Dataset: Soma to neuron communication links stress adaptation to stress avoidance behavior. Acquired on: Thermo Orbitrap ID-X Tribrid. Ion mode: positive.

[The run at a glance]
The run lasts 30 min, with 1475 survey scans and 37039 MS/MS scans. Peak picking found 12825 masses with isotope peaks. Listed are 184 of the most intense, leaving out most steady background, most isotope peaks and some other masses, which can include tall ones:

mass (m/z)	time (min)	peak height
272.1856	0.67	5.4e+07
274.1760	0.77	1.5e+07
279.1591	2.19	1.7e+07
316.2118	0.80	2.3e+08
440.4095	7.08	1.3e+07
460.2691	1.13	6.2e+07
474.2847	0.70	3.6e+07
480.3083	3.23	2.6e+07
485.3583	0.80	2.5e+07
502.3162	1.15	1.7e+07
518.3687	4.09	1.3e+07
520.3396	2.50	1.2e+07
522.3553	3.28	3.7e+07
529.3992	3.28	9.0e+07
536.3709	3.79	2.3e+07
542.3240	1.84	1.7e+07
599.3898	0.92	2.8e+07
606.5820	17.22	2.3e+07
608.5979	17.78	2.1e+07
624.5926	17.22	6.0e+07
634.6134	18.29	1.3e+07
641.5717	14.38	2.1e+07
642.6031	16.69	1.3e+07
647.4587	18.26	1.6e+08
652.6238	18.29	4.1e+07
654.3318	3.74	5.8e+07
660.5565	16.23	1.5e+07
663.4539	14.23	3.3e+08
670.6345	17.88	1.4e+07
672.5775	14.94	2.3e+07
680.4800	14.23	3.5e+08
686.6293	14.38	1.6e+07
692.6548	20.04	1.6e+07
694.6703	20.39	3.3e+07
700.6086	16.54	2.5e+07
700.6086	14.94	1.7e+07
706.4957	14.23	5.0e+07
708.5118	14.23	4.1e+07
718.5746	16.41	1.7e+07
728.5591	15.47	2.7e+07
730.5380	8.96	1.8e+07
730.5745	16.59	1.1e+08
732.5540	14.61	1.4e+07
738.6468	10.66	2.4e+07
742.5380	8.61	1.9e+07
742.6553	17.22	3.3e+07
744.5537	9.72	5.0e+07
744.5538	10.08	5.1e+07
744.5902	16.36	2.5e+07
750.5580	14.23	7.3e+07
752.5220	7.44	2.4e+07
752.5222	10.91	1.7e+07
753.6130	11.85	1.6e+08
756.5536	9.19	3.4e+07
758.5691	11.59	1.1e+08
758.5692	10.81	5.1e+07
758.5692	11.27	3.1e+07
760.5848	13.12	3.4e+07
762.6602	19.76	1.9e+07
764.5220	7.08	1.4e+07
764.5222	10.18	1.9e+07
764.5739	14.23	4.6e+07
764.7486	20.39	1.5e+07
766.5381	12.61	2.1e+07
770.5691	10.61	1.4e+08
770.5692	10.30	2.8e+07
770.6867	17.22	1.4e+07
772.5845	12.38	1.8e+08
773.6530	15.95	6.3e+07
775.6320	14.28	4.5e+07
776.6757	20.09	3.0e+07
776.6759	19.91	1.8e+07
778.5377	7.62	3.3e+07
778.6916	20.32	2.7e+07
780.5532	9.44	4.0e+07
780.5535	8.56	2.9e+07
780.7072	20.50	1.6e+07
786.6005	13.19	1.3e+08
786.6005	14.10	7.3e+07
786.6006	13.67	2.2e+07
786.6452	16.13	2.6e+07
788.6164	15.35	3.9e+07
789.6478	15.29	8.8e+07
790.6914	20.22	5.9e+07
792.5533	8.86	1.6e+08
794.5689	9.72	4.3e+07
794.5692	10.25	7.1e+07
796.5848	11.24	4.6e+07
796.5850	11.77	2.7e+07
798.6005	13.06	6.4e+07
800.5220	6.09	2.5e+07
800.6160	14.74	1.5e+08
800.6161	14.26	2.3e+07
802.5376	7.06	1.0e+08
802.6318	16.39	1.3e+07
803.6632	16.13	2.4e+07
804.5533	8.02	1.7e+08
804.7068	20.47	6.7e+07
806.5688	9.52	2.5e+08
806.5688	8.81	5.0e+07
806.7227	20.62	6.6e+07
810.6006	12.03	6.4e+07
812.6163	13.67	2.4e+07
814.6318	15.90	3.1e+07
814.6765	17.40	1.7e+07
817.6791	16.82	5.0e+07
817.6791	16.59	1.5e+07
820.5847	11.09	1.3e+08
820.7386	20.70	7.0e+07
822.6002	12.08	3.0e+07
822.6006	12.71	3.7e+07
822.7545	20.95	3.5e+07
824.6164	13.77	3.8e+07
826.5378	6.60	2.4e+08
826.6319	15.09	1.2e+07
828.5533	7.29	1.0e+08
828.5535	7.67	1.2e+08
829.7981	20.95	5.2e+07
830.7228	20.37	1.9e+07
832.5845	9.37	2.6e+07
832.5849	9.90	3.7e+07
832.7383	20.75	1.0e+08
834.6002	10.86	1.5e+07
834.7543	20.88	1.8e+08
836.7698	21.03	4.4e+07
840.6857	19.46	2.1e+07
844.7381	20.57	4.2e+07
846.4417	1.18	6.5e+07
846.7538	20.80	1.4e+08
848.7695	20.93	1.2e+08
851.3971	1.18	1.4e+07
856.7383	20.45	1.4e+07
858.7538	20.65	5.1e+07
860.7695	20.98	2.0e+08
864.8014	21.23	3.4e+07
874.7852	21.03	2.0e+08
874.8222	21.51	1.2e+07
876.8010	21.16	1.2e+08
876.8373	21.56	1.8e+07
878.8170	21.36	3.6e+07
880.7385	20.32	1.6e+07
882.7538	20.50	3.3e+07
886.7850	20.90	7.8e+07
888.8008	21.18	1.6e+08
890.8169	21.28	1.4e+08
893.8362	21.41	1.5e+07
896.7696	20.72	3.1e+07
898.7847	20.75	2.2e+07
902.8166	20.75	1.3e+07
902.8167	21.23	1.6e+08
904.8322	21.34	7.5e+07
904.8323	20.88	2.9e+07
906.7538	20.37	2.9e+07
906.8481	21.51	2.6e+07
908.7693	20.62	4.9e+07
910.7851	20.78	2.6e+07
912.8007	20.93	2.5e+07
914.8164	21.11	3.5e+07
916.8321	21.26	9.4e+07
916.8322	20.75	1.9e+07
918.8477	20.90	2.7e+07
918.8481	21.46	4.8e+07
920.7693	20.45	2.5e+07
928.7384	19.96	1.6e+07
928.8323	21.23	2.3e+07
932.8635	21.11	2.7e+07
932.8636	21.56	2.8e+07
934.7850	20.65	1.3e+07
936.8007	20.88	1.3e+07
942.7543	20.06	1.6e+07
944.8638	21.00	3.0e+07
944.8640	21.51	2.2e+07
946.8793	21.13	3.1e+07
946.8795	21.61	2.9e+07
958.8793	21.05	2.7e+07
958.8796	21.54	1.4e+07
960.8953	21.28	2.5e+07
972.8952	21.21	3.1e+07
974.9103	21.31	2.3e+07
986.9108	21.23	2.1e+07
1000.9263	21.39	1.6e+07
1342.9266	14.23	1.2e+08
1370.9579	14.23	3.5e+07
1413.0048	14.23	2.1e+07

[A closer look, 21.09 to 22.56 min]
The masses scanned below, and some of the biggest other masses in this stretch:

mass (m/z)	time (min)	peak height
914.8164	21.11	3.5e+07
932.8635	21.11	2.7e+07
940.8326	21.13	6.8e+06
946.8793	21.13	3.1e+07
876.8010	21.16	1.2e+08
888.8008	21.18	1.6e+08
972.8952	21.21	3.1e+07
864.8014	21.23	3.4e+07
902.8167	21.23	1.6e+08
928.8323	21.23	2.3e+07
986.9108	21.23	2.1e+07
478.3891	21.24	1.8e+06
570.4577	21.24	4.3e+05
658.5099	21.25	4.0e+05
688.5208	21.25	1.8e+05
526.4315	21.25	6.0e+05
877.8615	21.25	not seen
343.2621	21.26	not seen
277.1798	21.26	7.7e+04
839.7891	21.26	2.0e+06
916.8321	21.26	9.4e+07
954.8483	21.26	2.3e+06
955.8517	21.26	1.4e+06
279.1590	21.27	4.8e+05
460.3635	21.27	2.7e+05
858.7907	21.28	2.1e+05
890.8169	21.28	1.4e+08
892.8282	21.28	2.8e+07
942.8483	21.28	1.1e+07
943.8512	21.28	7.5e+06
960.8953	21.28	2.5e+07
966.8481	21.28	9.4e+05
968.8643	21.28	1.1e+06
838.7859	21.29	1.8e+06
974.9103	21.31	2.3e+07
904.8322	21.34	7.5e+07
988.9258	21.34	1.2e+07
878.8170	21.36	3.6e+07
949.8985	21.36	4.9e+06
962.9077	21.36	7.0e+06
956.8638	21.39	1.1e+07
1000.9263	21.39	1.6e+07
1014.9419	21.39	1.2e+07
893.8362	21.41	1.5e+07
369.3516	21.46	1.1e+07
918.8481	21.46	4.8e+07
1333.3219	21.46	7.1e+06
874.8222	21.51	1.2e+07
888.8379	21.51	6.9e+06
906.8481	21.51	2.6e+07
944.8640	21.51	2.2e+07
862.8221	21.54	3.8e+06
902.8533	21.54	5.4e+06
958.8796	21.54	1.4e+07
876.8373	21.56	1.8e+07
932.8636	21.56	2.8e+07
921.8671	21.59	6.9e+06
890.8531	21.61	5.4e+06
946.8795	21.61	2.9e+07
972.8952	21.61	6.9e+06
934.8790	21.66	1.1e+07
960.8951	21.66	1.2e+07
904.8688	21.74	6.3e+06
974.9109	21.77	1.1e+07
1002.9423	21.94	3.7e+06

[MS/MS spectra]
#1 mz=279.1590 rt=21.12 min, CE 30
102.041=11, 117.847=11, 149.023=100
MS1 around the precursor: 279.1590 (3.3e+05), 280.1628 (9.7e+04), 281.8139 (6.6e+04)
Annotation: Likely formula C16H22O4 ([M+H]+, ion C16H23O4+). Class: Benzene and substituted derivatives.
Candidates for C16H22O4 [M+H]+, with the chance of each: Dibutyl phthalate, CCCCOC(=O)c1ccccc1C(=O)OCCCC, p=0.26 | Octyl hydrogen phthalate, CCCCCCCCOC(=O)c1ccccc1C(=O)O, p=0.07 | Diisobutyl phthalate, CC(C)COC(=O)c1ccccc1C(=O)OCC(C)C, p=0.06 | something else, p=0.61
Peaks: 149.023 C8H5O3+

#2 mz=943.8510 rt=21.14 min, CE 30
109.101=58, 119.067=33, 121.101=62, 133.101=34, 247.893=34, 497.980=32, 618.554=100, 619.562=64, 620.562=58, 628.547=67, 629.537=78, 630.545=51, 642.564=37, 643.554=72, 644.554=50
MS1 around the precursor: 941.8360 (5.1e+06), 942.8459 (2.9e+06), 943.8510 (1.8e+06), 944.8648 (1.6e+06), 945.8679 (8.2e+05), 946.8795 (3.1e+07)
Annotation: Composition C60H112NO6+; not identified further. What was isolated is the M+1 isotope of that ion.

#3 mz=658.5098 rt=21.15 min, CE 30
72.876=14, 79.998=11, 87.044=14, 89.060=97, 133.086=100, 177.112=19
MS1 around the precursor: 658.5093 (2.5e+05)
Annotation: Likely formula C33H68O11 ([M+NH4]+, ion C33H72NO11+). Class: Organooxygen compounds.
Candidates for C33H68O11 [M+NH4]+, with the chance of each: C13-Alcohol-10-ethoxylate, CCCCCCCCCCCCCOCCOCCOCCOCCOCCOCCOCCOCCOCCOCCO, p=0.23 | CCCCCCCCCCCC(C)OCCOCCOCCOCCOCCOCCOCCOCCOCCOCCO, p=0.20 | CC(C)CCCCCCCCCCOCCOCCOCCOCCOCCOCCOCCOCCOCCOCCO, p=0.05 | something else, p=0.52
Peaks: 177.112 C8H17O4+ | 133.086 C6H13O3+ | 89.060 C4H9O2+ | 87.044 C4H7O2+

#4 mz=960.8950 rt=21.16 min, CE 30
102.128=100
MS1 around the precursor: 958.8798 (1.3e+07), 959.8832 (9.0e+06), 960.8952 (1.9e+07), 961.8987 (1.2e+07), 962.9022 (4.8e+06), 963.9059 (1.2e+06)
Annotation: Best ion formula, uncertain: C61H118NO6+.

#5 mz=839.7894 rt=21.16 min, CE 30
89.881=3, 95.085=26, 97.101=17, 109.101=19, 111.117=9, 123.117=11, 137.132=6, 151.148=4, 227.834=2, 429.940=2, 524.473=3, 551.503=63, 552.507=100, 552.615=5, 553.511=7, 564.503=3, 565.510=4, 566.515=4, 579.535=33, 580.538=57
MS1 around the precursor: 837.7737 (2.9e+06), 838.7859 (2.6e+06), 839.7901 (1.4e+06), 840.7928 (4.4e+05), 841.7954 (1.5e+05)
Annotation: Best ion formula, uncertain: C52H104NO6+. Class: Glycerolipids. What was isolated is the M+1 isotope of that ion.

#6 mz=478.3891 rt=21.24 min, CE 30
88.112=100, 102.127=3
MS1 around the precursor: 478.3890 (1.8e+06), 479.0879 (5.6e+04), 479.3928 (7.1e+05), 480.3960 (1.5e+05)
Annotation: Composition C29H52NO4+; not identified further.
Peaks: 88.112 C5H14N+

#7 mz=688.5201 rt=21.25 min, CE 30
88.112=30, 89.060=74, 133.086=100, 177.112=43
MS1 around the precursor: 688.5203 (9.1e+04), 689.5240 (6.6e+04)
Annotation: Composition C34H74NO12+; not identified further.
Peaks: 177.112 C8H17O4+ | 133.086 C6H13O3+ | 89.060 C4H9O2+

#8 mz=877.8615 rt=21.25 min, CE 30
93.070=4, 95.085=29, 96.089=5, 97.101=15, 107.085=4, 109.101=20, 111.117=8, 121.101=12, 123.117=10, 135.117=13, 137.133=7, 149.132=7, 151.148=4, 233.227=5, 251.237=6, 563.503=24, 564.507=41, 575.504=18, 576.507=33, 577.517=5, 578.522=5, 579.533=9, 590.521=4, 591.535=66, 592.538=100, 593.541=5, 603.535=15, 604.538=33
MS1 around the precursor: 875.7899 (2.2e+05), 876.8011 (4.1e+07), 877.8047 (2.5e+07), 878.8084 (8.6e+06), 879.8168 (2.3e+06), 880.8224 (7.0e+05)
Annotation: By mass alone: 149.132 C11H17+, 137.133 C10H17+, 135.117 C10H15+, 123.117 C9H15+, 121.101 C9H13+, 111.117 C8H15+, 109.101 C8H13+, 97.101 C7H13+, 95.085 C7H11+. No confident formula. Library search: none.

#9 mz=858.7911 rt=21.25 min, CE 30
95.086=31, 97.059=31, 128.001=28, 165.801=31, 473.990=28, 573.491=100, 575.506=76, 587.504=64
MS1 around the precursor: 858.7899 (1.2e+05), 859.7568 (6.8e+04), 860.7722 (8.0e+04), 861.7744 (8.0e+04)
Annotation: Best ion formula, uncertain: C55H104NO5+. Another ion of the same compound would help confirm this.

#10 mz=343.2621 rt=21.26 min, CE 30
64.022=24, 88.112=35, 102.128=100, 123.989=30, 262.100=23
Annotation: By mass alone: 102.128 C6H16N+, 88.112 C5H14N+. No confident formula. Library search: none.

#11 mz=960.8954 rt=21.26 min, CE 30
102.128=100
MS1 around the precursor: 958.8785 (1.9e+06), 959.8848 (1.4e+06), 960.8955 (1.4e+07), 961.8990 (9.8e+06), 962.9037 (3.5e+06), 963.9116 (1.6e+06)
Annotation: Best ion formula, uncertain: C61H118NO6+. This scan alone may not settle the call.

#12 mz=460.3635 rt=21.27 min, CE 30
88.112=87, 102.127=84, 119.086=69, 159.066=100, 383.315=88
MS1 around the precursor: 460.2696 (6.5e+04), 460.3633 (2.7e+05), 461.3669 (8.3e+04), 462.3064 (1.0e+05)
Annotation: Composition C25H50NO6+; not identified further.
Peaks: 383.315 C23H43O4+ loss of C2H7NO2 | 159.066 C7H11O4+ | 119.086 C9H11+

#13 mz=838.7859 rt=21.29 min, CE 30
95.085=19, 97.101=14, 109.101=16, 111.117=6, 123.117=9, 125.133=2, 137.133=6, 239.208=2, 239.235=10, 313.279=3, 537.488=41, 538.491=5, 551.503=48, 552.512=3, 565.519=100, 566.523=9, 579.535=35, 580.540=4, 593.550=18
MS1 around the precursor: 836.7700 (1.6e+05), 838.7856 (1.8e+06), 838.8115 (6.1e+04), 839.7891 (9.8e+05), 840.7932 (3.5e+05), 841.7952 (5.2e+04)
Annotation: triacylglycerol; TG 49:0; C52H100O6; [M+NH4]+. Sum composition; the individual chains are not resolved.
Peaks: 593.550 C38H73O4+ | 579.535 C37H71O4+ | 565.519 C36H69O4+ | 551.503 C35H67O4+ | 537.488 C34H65O4+ | 137.133 C10H17+ | 123.117 C9H15+ | 111.117 C8H15+ | 109.101 C8H13+ | 97.101 C7H13+ | 95.085 C7H11+

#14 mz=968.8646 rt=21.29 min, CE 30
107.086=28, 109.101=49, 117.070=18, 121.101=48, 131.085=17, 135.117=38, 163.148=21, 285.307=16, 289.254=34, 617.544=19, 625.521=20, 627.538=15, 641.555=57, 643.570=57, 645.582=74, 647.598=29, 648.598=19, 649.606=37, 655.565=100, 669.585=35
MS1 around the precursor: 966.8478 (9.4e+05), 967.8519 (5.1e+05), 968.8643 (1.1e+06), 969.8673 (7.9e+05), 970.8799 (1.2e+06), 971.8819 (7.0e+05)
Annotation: Likely formula C62H110O6 ([M+NH4]+, ion C62H114NO6+). Class: Glycerolipids.
Peaks: 655.565 C43H75O4+ | 647.598 C42H79O4+ | 645.582 C42H77O4+ | 163.148 C12H19+ | 135.117 C10H15+ | 131.085 C10H11+ | 121.101 C9H13+ | 117.070 C9H9+ | 109.101 C8H13+ | 107.086 C8H11+

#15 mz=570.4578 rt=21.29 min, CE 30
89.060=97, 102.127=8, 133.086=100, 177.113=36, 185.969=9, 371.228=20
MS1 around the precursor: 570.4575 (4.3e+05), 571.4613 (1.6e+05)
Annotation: Likely formula C29H60O9 ([M+NH4]+, ion C29H64NO9+). Class: Organooxygen compounds.
Candidates for C29H60O9 [M+NH4]+, with the chance of each: CCCCCCCCCCCC(C)OCCOCCOCCOCCOCCOCCOCCOCCO, p=0.26 | CCCCCCCCCCCCCOCCOCCOCCOCCOCCOCCOCCOCCO, p=0.14 | CCCCCCCCCCC(CC)OCCOCCOCCOCCOCCOCCOCCOCCO (in silico), p=0.04 | CCCCCCC(CCCCCC)OCCOCCOCCOCCOCCOCCOCCOCCO (in silico), p=0.03 | something else, p=0.53
Peaks: 177.113 C8H17O4+ | 133.086 C6H13O3+ | 89.060 C4H9O2+

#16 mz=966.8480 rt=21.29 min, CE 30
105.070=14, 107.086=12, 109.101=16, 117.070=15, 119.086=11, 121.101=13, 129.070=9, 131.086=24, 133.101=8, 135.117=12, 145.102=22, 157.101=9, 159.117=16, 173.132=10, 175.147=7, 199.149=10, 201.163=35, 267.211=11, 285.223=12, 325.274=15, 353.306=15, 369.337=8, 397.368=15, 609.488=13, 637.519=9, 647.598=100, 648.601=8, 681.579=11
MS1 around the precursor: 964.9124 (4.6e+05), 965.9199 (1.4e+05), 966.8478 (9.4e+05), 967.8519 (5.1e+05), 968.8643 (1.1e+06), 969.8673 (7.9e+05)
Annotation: Likely formula C62H108O6 ([M+NH4]+, ion C62H112NO6+). Class: Glycerolipids.
Peaks: 681.579 C45H77O4+ | 647.598 C42H79O4+ | 637.519 C42H69O4+ | 609.488 C40H65O4+ | 267.211 C20H27+ | 201.163 C15H21+ | 175.147 C13H19+ | 173.132 C13H17+ | 159.117 C12H15+ | 157.101 C12H13+ | 145.102 C11H13+ | 135.117 C10H15+ | 133.101 C10H13+ | 131.086 C10H11+ | 129.070 C10H9+ | 121.101 C9H13+ | 119.086 C9H11+ | 117.070 C9H9+ | 109.101 C8H13+ | 107.086 C8H11+ | 105.070 C8H9+

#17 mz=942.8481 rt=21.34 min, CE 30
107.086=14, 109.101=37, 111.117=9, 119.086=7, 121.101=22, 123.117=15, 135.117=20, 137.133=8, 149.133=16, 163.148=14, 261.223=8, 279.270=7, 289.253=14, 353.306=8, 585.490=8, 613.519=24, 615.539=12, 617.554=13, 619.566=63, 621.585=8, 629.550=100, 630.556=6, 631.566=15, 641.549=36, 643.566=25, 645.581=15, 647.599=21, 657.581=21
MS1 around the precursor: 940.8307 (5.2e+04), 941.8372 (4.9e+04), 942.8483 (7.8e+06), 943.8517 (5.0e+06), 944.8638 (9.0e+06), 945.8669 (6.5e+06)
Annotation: triacylglycerol; TG 57:4; C60H108O6; [M+NH4]+.
Peaks: 657.581 C43H77O4+ | 645.581 C42H77O4+ | 643.566 C42H75O4+ | 641.549 C42H73O4+ | 631.566 C41H75O4+ | 629.550 C41H73O4+ | 619.566 C40H75O4+ | 613.519 C40H69O4+ | 289.253 C20H33O+ | 163.148 C12H19+ | 149.133 C11H17+ | 137.133 C10H17+ | 135.117 C10H15+ | 123.117 C9H15+ | 121.101 C9H13+ | 119.086 C9H11+ | 111.117 C8H15+ | 109.101 C8H13+ | 107.086 C8H11+

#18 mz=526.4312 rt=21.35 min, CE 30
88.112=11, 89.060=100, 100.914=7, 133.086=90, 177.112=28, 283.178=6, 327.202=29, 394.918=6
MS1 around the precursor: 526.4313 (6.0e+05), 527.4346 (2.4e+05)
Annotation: Likely formula C27H56O8 ([M+NH4]+, ion C27H60NO8+). Class: Organooxygen compounds.
Candidates for C27H56O8 [M+NH4]+, with the chance of each: CCCCCCCCCCCCCOCCOCCOCCOCCOCCOCCOCCO, p=0.19 | CCCCCCCCCCCC(C)OCCOCCOCCOCCOCCOCCOCCO (in silico), p=0.10 | something else, p=0.71

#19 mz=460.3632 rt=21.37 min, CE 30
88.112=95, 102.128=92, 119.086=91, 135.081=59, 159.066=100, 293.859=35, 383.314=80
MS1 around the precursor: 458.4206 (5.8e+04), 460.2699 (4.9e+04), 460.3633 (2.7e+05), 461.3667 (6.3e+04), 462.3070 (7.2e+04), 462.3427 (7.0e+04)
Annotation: Composition C25H50NO6+; not identified further.
Peaks: 383.314 C23H43O4+ loss of C2H7NO2 | 159.066 C7H11O4+ | 135.081 C9H11O+ | 119.086 C9H11+

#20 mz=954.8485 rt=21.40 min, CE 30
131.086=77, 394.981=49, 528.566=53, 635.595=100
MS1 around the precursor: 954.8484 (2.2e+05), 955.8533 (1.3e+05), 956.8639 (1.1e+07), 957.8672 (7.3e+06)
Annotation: Best ion formula, uncertain: C61H112NO6+.

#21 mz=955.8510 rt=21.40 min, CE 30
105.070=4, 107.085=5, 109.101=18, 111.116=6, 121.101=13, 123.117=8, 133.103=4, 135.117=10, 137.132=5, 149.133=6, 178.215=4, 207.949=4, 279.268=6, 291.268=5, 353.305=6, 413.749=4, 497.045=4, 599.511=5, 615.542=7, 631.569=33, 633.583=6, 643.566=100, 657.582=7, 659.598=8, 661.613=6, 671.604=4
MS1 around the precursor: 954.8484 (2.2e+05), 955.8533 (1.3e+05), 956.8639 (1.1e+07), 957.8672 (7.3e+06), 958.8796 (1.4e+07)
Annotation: Best ion formula, uncertain: C61H112NO6+.

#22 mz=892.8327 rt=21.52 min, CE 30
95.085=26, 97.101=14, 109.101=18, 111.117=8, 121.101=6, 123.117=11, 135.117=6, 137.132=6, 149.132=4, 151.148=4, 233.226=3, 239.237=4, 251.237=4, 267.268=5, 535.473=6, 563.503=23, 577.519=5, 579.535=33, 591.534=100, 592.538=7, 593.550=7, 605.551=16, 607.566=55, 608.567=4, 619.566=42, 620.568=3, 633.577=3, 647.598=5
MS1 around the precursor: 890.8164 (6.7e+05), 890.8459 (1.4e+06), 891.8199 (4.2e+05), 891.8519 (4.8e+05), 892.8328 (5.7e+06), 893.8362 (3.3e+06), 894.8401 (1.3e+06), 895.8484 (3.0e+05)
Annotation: triacylglycerol; TG 53:1; C56H106O6; [M+NH4]+. Sum composition; the individual chains are not resolved.
Peaks: 619.566 C40H75O4+ | 607.566 C39H75O4+ | 605.551 C39H73O4+ | 593.550 C38H73O4+ | 591.534 C38H71O4+ | 579.535 C37H71O4+ | 577.519 C37H69O4+ | 563.503 C36H67O4+ | 267.268 C18H35O+ | 137.132 C10H17+ | 135.117 C10H15+ | 123.117 C9H15+ | 121.101 C9H13+ | 111.117 C8H15+ | 109.101 C8H13+ | 97.101 C7H13+ | 95.085 C7H11+

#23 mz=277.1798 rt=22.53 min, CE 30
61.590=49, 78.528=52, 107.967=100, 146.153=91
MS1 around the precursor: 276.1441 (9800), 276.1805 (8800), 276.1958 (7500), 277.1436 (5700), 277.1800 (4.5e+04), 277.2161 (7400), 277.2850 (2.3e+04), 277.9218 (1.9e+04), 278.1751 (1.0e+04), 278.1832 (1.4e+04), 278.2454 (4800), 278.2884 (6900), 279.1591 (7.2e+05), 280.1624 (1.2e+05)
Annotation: Best ion formula, uncertain: C17H25O3+. Another ion of the same compound would help confirm this. Some main peaks are unassigned, so the spectrum may be mixed. The spectrum may be mixed.

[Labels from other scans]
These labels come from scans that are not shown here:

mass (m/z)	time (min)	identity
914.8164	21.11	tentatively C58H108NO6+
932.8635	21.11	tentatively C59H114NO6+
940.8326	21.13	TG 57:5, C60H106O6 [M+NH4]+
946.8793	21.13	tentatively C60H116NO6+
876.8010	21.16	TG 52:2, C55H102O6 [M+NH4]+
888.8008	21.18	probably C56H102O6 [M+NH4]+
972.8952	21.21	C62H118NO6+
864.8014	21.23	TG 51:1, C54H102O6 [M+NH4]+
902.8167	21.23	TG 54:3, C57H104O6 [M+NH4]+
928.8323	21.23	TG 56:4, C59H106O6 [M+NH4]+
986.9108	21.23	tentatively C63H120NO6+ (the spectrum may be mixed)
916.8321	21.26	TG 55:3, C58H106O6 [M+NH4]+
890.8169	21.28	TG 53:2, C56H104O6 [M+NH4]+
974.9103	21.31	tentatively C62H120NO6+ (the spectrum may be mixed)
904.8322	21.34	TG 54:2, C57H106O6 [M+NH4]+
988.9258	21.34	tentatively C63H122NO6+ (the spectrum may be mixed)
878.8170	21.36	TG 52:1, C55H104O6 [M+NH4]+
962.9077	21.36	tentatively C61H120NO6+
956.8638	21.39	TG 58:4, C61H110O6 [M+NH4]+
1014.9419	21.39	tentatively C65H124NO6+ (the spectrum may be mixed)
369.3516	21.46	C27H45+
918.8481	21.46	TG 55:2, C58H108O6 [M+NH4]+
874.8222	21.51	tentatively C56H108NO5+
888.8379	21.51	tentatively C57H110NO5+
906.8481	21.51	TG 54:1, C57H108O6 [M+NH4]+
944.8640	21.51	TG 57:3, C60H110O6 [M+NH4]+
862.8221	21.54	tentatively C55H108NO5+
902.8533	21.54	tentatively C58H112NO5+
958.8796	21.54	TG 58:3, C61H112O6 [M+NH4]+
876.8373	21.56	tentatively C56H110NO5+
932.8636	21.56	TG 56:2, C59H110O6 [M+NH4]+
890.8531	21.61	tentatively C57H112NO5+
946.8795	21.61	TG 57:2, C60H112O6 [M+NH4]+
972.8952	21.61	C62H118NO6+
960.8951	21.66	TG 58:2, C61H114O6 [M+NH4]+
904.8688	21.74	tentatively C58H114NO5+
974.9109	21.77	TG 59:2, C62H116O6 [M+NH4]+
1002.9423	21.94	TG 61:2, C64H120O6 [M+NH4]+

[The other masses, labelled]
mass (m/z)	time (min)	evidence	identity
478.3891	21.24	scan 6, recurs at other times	C29H52NO4+ (perhaps background, or a peak's tail)
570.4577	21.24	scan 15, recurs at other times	probably C29H60O9 [M+NH4]+ (perhaps background, or a peak's tail)
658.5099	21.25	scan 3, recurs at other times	probably C33H68O11 [M+NH4]+ (perhaps background, or a peak's tail)
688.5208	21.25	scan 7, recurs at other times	C34H74NO12+ (perhaps background, or a peak's tail)
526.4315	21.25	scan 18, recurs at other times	probably C27H56O8 [M+NH4]+ (perhaps background, or a peak's tail)
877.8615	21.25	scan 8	no label
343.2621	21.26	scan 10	no label
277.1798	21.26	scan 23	tentatively C17H25O3+ (the spectrum may be mixed)
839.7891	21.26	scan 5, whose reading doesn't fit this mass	no label
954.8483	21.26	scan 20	tentatively C61H112NO6+
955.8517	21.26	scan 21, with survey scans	probably an isotope peak of 954.8483
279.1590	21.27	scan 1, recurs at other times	probably C16H22O4 [M+H]+ (perhaps background, or a peak's tail)
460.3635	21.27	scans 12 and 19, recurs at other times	C25H50NO6+ (perhaps background, or a peak's tail)
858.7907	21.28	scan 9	tentatively C55H104NO5+
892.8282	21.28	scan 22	TG 53:1, C56H106O6 [M+NH4]+
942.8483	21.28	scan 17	TG 57:4, C60H108O6 [M+NH4]+
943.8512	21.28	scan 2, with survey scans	probably an isotope peak of 942.8483
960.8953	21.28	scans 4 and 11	tentatively C61H118NO6+
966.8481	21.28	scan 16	probably C62H108O6 [M+NH4]+
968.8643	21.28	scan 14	probably C62H110O6 [M+NH4]+
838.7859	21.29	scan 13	TG 49:0, C52H100O6 [M+NH4]+
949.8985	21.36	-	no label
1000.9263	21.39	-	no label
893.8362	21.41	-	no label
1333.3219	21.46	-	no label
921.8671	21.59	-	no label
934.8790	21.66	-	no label